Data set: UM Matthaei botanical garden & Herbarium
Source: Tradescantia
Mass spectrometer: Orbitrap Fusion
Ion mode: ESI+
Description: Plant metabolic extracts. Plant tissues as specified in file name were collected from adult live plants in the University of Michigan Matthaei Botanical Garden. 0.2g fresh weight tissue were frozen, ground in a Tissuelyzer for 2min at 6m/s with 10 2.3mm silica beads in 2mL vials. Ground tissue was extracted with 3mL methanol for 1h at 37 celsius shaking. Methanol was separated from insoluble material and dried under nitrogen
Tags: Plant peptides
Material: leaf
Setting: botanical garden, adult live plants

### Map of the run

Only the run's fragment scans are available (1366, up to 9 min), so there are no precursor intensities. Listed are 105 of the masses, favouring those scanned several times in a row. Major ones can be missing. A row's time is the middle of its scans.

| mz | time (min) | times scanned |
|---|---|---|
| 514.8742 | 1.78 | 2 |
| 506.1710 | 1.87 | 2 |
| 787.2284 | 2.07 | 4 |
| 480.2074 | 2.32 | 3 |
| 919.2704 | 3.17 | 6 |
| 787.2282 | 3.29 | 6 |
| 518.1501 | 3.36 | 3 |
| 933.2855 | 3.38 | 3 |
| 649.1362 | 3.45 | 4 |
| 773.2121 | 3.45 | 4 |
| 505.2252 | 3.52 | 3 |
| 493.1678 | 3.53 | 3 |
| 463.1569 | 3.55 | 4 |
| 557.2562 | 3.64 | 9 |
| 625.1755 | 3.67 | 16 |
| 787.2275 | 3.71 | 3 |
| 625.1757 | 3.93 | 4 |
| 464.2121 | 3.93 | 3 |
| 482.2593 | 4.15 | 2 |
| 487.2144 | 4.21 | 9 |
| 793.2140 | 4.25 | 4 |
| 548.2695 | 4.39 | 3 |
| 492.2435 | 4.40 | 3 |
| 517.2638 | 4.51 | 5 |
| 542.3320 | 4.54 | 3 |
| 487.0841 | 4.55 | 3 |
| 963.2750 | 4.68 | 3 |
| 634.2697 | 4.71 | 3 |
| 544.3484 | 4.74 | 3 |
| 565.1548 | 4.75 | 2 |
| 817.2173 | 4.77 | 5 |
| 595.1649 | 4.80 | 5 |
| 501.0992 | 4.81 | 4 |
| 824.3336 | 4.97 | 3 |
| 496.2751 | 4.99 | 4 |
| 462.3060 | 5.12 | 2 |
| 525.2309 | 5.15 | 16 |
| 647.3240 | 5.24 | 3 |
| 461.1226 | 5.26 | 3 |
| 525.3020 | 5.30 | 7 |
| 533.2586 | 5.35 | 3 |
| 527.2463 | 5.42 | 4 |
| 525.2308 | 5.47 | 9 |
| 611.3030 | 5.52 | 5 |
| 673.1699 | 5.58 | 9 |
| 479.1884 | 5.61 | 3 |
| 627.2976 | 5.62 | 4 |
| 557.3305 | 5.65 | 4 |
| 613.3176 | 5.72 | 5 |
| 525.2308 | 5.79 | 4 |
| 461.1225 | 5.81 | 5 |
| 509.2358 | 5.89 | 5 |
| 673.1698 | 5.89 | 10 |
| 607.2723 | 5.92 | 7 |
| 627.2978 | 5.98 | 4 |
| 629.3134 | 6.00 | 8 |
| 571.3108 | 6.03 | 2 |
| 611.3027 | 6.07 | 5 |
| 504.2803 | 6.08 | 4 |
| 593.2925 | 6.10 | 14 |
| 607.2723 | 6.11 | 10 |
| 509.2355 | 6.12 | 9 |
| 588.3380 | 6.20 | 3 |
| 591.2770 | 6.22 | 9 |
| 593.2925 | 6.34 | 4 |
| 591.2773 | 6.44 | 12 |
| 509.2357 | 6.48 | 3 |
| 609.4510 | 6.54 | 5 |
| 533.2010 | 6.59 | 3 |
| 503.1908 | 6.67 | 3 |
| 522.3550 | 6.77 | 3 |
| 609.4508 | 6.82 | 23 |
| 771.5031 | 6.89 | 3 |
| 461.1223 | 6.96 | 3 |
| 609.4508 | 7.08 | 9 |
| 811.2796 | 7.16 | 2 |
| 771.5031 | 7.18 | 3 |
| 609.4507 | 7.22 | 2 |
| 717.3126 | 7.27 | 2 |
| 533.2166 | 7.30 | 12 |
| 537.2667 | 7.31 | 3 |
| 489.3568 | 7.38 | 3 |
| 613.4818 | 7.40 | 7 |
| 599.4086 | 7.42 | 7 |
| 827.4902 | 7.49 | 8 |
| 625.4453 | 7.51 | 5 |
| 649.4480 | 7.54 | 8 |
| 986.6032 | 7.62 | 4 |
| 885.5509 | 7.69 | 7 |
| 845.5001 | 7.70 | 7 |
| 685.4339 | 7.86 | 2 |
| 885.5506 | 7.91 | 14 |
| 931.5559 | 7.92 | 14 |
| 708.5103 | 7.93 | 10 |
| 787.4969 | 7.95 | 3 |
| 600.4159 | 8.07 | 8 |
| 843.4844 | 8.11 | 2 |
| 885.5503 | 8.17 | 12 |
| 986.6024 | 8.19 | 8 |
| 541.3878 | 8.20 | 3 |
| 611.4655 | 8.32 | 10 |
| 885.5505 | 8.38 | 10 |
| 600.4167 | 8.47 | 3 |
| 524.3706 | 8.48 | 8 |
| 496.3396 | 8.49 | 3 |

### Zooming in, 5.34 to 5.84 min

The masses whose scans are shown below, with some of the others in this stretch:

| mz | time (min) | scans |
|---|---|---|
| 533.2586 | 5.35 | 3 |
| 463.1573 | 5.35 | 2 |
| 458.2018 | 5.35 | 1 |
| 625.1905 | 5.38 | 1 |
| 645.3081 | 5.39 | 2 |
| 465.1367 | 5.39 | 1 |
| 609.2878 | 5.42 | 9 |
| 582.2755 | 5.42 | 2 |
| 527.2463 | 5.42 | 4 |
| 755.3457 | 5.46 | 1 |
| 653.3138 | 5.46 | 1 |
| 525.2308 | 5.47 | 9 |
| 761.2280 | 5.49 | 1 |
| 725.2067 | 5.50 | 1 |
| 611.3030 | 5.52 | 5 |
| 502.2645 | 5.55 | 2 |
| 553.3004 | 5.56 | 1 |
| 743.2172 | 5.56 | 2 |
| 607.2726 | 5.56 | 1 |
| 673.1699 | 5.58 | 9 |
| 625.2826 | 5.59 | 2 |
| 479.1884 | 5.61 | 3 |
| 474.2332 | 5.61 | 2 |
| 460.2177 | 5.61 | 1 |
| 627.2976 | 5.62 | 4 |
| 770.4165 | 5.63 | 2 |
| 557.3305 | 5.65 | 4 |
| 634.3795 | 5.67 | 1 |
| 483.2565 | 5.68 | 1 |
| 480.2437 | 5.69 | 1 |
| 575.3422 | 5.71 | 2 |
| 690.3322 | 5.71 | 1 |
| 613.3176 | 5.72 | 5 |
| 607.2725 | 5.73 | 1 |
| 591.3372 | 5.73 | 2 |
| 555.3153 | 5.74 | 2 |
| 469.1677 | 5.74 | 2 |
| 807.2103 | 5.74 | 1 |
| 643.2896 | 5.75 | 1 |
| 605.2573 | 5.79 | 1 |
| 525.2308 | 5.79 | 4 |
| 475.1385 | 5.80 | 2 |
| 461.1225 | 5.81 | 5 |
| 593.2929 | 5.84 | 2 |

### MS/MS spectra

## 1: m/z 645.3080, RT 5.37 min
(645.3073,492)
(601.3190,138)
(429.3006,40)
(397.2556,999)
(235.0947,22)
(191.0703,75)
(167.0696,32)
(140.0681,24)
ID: Tentative composition C29H50NaO14+. Another ion of the same compound would help confirm this.

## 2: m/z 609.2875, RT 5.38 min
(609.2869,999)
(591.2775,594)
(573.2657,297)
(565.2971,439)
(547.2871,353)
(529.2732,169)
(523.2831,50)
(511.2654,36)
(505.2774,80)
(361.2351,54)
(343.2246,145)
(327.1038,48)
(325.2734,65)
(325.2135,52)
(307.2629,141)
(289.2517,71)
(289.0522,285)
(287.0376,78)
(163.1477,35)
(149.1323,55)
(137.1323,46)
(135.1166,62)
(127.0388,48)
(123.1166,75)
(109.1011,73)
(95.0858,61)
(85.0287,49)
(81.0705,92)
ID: Ion C29H46NaO12+, likely [M+Na]+ of C29H46O12; structure open.

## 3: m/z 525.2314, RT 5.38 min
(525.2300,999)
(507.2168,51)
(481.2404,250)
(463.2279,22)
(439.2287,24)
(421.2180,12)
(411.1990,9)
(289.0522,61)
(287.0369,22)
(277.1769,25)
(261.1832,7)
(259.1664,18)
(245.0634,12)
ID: Ion C24H38NaO11+, likely [M+Na]+ of C24H38O11; structure open. Confidence 0.97.
Peak assignments:
  525.2300: C24H38NaO11+ (precursor)
  481.2404: C23H38NaO9+ loss of CO2
  245.0634: C8H14NaO7+

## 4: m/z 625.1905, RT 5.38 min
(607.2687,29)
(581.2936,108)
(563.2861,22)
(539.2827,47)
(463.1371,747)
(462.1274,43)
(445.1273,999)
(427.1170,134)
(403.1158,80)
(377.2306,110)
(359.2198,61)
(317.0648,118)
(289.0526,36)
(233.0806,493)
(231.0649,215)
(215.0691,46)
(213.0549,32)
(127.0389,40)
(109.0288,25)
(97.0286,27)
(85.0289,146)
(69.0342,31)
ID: Ion C32H33O13+, likely [M+H]+ of C32H32O13; structure open.

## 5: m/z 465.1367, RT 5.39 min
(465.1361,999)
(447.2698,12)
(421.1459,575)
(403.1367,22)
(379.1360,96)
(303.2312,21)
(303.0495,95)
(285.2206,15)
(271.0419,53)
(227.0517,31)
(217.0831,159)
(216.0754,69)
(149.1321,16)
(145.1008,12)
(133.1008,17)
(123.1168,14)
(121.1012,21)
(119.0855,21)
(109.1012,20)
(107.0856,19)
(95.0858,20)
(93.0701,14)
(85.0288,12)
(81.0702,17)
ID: Ion C20H26NaO11+, likely [M+Na]+ of C20H26O11; structure open.

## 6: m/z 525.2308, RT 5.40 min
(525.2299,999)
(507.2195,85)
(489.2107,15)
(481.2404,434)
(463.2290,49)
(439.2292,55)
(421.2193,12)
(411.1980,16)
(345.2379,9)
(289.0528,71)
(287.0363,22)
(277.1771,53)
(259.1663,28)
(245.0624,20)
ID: Ion C24H38NaO11+, likely [M+Na]+ of C24H38O11; structure open. Confidence 0.97.
Peak assignments:
  525.2299: C24H38NaO11+ (precursor)
  481.2404: C23H38NaO9+ loss of CO2
  289.0528: C9H14NaO9+
  277.1771: C15H26NaO3+

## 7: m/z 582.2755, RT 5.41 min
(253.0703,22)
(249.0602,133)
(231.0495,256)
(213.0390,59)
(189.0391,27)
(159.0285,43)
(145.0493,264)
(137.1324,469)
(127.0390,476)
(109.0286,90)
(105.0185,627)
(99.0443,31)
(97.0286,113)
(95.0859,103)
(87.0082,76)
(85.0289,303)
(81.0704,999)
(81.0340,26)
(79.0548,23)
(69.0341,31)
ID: Ion C25H44NO14+, likely [M+NH4]+ of C25H40O14; structure open. Confidence 0.99.
Peak assignments:
  249.0602: C9H13O8+
  231.0495: C9H11O7+
  213.0390: C9H9O6+
  159.0285: C6H7O5+
  145.0493: C6H9O4+
  137.1324: C10H17+
  127.0390: C6H7O3+
  109.0286: C6H5O2+
  105.0185: C3H5O4+
  97.0286: C5H5O2+
  95.0859: C7H11+
  87.0082: C3H3O3+
  85.0289: C4H5O2+
  81.0704: C6H9+

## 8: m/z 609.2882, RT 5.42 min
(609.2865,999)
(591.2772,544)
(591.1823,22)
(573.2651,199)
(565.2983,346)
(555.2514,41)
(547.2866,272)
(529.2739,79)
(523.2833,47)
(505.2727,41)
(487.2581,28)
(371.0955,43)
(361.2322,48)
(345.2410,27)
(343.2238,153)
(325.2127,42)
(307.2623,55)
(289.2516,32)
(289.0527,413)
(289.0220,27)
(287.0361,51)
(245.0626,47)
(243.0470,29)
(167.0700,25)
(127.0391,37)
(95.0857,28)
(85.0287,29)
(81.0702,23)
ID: Ion C29H46NaO12+, likely [M+Na]+ of C29H46O12; structure open. Confidence 0.97.
Peak assignments:
  609.2865: C29H46NaO12+ (precursor)
  591.2772: C29H44NaO11+ loss of H2O
  565.2983: C28H46NaO10+ loss of CO2
  371.0955: C14H20NaO10+
  345.2410: C20H34NaO3+
  307.2623: C18H36NaO2+
  289.2516: C18H34NaO+
  289.0527: C9H14NaO9+
  167.0700: C9H11O3+
  127.0391: C6H7O3+
  95.0857: C7H11+
  85.0287: C4H5O2+
  81.0702: C6H9+

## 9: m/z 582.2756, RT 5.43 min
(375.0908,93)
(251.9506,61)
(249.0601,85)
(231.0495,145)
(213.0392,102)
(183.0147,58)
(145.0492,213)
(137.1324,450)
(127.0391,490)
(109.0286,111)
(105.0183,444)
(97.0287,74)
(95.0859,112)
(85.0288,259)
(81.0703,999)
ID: Ion C25H44NO14+, likely [M+NH4]+ of C25H40O14; structure open. Confidence 0.99.
Peak assignments:
  249.0601: C9H13O8+
  231.0495: C9H11O7+
  213.0392: C9H9O6+
  183.0147: C4H7O8+
  145.0492: C6H9O4+
  137.1324: C10H17+
  127.0391: C6H7O3+
  109.0286: C6H5O2+
  105.0183: C3H5O4+
  97.0287: C5H5O2+
  95.0859: C7H11+
  85.0288: C4H5O2+
  81.0703: C6H9+

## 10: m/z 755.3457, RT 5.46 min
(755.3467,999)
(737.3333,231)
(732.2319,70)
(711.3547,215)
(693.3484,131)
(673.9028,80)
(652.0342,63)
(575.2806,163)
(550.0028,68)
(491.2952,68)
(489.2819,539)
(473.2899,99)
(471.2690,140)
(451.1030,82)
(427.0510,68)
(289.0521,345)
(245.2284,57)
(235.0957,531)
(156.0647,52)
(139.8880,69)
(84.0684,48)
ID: Formula only (level 4): C40H49F3N4O5S, [M+H]+.
Peak assignments:
  755.3467: C40H50F3N4O5S+ (precursor)
  711.3547: C39H50F3N4O3S+ loss of CO2
  693.3484: C38H50FN4O5S+ loss of C2F2
  427.0510: C19H12FN4O5S+
  245.2284: C15H30FO+
  235.0957: C14H16FS+

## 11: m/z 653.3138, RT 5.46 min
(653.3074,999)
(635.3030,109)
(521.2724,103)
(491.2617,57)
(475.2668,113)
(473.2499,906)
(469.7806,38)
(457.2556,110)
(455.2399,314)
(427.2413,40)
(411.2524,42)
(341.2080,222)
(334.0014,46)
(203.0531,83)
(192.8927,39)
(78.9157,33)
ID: Neutral losses: C5H8O4 to 521.2724. Formula: undetermined. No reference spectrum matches.

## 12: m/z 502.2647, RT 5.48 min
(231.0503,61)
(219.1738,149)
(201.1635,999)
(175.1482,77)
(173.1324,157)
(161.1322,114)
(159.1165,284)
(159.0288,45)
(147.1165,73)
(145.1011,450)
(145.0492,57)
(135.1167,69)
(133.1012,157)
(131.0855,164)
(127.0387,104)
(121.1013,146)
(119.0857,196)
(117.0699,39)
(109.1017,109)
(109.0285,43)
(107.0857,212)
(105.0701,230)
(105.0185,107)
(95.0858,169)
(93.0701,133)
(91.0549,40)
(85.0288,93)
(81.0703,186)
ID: Ion C24H40NO10+, likely [M+NH4]+ of C24H36O10; structure open. Confidence 0.99. Class: Prenol lipids.
Peak assignments:
  231.0503: C9H11O7+
  219.1738: C15H23O+
  201.1635: C15H21+
  175.1482: C13H19+
  173.1324: C13H17+
  161.1322: C12H17+
  159.1165: C12H15+
  159.0288: C6H7O5+
  147.1165: C11H15+
  145.1011: C11H13+
  145.0492: C6H9O4+
  135.1167: C10H15+
  133.1012: C10H13+
  131.0855: C10H11+
  127.0387: C6H7O3+
  121.1013: C9H13+
  119.0857: C9H11+
  109.1017: C8H13+
  109.0285: C6H5O2+
  107.0857: C8H11+
  105.0701: C8H9+
  105.0185: C3H5O4+
  95.0858: C7H11+
  93.0701: C7H9+
  85.0288: C4H5O2+
  81.0703: C6H9+

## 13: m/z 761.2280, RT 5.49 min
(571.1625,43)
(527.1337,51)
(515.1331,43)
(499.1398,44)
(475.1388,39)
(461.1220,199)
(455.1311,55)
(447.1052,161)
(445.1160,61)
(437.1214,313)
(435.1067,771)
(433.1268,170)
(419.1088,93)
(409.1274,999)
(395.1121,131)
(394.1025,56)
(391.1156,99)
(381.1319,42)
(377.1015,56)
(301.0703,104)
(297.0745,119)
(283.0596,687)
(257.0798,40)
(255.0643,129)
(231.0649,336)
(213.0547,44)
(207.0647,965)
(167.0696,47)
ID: Tentative composition C36H41O18+.

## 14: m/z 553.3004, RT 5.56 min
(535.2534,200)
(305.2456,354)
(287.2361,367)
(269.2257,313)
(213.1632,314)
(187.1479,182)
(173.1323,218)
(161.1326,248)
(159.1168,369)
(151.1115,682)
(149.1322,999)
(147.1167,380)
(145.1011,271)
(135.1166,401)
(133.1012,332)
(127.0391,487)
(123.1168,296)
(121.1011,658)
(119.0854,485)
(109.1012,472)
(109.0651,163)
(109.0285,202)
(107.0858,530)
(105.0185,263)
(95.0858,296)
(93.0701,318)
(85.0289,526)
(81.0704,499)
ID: The ion is C29H45O10+. Confidence 0.97.
Peak assignments:
  187.1479: C14H19+
  173.1323: C13H17+
  161.1326: C12H17+
  159.1168: C12H15+
  151.1115: C10H15O+
  149.1322: C11H17+
  147.1167: C11H15+
  145.1011: C11H13+
  135.1166: C10H15+
  133.1012: C10H13+
  127.0391: C6H7O3+
  123.1168: C9H15+
  121.1011: C9H13+
  119.0854: C9H11+
  109.1012: C8H13+
  109.0651: C7H9O+
  109.0285: C6H5O2+
  107.0858: C8H11+
  105.0185: C3H5O4+
  95.0858: C7H11+
  93.0701: C7H9+
  85.0289: C4H5O2+
  81.0704: C6H9+

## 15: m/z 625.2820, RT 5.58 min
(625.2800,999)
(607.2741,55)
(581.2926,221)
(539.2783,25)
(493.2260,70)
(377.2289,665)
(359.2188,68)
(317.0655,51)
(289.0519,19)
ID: Formula candidates: C34H40F3N4O2S+ 0.50. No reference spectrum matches.

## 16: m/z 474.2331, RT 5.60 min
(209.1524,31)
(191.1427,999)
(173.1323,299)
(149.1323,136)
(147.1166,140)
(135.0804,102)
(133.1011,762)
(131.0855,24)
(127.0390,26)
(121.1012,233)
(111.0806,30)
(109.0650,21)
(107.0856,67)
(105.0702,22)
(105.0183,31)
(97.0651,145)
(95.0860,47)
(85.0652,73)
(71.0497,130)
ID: Ion C22H36NO10+, likely [M+NH4]+ of C22H32O10; structure open. Confidence 0.99.
Peak assignments:
  191.1427: C13H19O+
  173.1323: C13H17+
  149.1323: C11H17+
  147.1166: C11H15+
  135.0804: C9H11O+
  133.1011: C10H13+
  121.1012: C9H13+
  107.0856: C8H11+
  97.0651: C6H9O+
  95.0860: C7H11+
  85.0652: C5H9O+
  71.0497: C4H7O+

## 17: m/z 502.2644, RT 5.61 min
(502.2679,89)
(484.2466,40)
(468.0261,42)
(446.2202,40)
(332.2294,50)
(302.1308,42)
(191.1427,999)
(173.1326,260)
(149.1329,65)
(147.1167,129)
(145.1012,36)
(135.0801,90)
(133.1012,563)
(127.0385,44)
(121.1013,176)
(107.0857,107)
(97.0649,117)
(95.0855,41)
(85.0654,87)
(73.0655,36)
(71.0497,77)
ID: Ion C24H40NO10+, likely [M+NH4]+ of C24H36O10; structure open. Confidence 0.92. Class: Fatty Acyls.
Peak assignments:
  502.2679: C24H40NO10+ (precursor)
  191.1427: C13H19O+
  173.1326: C13H17+
  149.1329: C11H17+
  147.1167: C11H15+
  135.0801: C9H11O+
  133.1012: C10H13+
  127.0385: C6H7O3+
  121.1013: C9H13+
  107.0857: C8H11+
  97.0649: C6H9O+
  95.0855: C7H11+
  85.0654: C5H9O+
  71.0497: C4H7O+

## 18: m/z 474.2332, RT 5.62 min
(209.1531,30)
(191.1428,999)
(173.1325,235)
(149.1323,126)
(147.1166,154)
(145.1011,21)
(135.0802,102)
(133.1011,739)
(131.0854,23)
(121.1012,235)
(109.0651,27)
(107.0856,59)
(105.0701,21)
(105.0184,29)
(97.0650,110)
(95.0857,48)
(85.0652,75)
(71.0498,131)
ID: Ion C22H36NO10+, likely [M+NH4]+ of C22H32O10; structure open. Confidence 0.99.
Peak assignments:
  191.1428: C13H19O+
  173.1325: C13H17+
  149.1323: C11H17+
  147.1166: C11H15+
  135.0802: C9H11O+
  133.1011: C10H13+
  121.1012: C9H13+
  107.0856: C8H11+
  97.0650: C6H9O+
  95.0857: C7H11+
  85.0652: C5H9O+
  71.0498: C4H7O+

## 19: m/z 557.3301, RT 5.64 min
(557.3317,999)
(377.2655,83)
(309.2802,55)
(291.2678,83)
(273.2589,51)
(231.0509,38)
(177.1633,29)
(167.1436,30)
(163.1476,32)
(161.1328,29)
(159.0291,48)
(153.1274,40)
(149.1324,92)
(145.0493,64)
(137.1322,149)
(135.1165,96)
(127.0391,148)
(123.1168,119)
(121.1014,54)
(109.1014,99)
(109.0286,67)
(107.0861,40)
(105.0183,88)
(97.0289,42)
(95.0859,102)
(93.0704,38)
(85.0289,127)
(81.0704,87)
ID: The ion is C29H49O10+. Confidence 0.99.
Peak assignments:
  557.3317: C29H49O10+ (precursor)
  309.2802: C20H37O2+
  273.2589: C20H33+
  231.0509: C9H11O7+
  177.1633: C13H21+
  167.1436: C11H19O+
  163.1476: C12H19+
  161.1328: C12H17+
  159.0291: C6H7O5+
  153.1274: C10H17O+
  149.1324: C11H17+
  145.0493: C6H9O4+
  137.1322: C10H17+
  135.1165: C10H15+
  127.0391: C6H7O3+
  123.1168: C9H15+
  121.1014: C9H13+
  109.1014: C8H13+
  109.0286: C6H5O2+
  107.0861: C8H11+
  105.0183: C3H5O4+
  97.0289: C5H5O2+
  95.0859: C7H11+
  93.0704: C7H9+
  85.0289: C4H5O2+
  81.0704: C6H9+

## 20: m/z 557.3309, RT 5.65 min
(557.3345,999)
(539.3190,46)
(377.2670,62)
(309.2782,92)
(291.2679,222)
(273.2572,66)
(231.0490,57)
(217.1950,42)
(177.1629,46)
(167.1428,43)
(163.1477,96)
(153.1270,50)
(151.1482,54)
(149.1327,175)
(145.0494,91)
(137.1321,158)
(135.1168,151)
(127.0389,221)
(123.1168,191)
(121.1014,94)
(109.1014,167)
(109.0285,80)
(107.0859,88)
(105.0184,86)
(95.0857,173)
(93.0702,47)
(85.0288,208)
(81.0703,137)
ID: The ion is C29H49O10+. Confidence 0.99.
Peak assignments:
  557.3345: C29H49O10+ (precursor)
  291.2679: C20H35O+
  217.1950: C16H25+
  167.1428: C11H19O+
  163.1477: C12H19+
  153.1270: C10H17O+
  151.1482: C11H19+
  149.1327: C11H17+
  145.0494: C6H9O4+
  137.1321: C10H17+
  135.1168: C10H15+
  127.0389: C6H7O3+
  123.1168: C9H15+
  121.1014: C9H13+
  109.1014: C8H13+
  109.0285: C6H5O2+
  107.0859: C8H11+
  105.0184: C3H5O4+
  95.0857: C7H11+
  93.0702: C7H9+
  85.0288: C4H5O2+
  81.0703: C6H9+

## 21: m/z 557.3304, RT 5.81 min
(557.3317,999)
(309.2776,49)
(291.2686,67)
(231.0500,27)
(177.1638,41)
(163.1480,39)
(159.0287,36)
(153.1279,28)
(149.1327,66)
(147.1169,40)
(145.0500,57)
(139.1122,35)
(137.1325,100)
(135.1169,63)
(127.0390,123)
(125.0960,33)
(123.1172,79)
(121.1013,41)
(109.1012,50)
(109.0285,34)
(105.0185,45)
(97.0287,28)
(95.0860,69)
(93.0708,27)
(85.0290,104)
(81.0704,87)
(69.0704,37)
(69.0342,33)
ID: The ion is C29H49O10+. Confidence 0.99. Class: Prenol lipids.
Peak assignments:
  557.3317: C29H49O10+ (precursor)
  291.2686: C20H35O+
  231.0500: C9H11O7+
  177.1638: C13H21+
  163.1480: C12H19+
  159.0287: C6H7O5+
  153.1279: C10H17O+
  149.1327: C11H17+
  147.1169: C11H15+
  145.0500: C6H9O4+
  139.1122: C9H15O+
  137.1325: C10H17+
  135.1169: C10H15+
  127.0390: C6H7O3+
  125.0960: C8H13O+
  123.1172: C9H15+
  121.1013: C9H13+
  109.1012: C8H13+
  109.0285: C6H5O2+
  105.0185: C3H5O4+
  97.0287: C5H5O2+
  95.0860: C7H11+
  93.0708: C7H9+
  85.0290: C4H5O2+
  81.0704: C6H9+
  69.0704: C5H9+
  69.0342: C4H5O+

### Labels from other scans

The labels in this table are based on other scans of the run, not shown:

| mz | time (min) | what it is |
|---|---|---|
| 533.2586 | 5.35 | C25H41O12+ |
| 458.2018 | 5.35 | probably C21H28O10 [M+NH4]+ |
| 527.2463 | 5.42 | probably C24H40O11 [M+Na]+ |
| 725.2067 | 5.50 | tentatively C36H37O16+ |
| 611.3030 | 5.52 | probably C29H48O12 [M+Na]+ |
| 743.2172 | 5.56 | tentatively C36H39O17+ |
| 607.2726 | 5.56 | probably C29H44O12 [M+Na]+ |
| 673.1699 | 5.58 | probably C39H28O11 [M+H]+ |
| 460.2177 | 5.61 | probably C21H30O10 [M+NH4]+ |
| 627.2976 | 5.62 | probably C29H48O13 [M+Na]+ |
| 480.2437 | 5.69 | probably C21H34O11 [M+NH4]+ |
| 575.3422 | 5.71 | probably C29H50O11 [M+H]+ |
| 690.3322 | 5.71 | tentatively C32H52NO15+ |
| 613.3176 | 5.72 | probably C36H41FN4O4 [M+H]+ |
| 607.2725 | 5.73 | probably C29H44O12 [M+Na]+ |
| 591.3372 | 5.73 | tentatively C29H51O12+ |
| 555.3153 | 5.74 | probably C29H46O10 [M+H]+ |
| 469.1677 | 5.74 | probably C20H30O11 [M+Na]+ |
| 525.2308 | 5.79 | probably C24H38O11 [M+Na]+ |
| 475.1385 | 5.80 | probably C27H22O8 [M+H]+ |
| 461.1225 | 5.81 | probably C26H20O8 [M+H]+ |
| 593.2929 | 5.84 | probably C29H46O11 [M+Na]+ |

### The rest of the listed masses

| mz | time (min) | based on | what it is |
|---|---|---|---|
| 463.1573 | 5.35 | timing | probably [M+Na]+ of the molecule that gives 458.2018 (C21H28O10) |
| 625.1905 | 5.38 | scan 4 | probably C32H32O13 [M+H]+ |
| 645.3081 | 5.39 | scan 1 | tentatively C29H50NaO14+ |
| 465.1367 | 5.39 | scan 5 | probably C20H26O11 [M+Na]+ |
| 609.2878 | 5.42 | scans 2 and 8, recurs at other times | probably C29H46O12 [M+Na]+ (perhaps background, or a peak's tail) |
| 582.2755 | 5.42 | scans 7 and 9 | probably C25H40O14 [M+NH4]+ |
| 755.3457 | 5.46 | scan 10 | probably C40H49F3N4O5S [M+H]+ |
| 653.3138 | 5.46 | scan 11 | unknown |
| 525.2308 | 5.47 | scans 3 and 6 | probably C24H38O11 [M+Na]+ |
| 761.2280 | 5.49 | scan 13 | tentatively C36H41O18+ |
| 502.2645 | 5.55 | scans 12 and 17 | probably C24H36O10 [M+NH4]+ |
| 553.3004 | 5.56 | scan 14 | C29H45O10+ |
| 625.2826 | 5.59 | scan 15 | unknown |
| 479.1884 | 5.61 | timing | probably [M+Na]+ of the molecule that gives 474.2332 (C22H32O10) |
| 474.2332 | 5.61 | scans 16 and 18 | probably C22H32O10 [M+NH4]+ |
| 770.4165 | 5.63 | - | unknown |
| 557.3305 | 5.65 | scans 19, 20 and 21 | C29H49O10+ |
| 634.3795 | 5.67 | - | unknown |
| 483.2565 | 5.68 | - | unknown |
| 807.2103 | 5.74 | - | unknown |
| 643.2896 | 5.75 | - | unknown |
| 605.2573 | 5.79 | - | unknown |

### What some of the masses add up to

- At 5.35 min, 2 masses probably come from one molecule, C21H28O10: 458.2018 [M+NH4]+ and 463.1573 [M+Na]+.
- At 5.61 min, 2 masses probably come from one molecule, C22H32O10: 474.2332 [M+NH4]+ and 479.1884 [M+Na]+.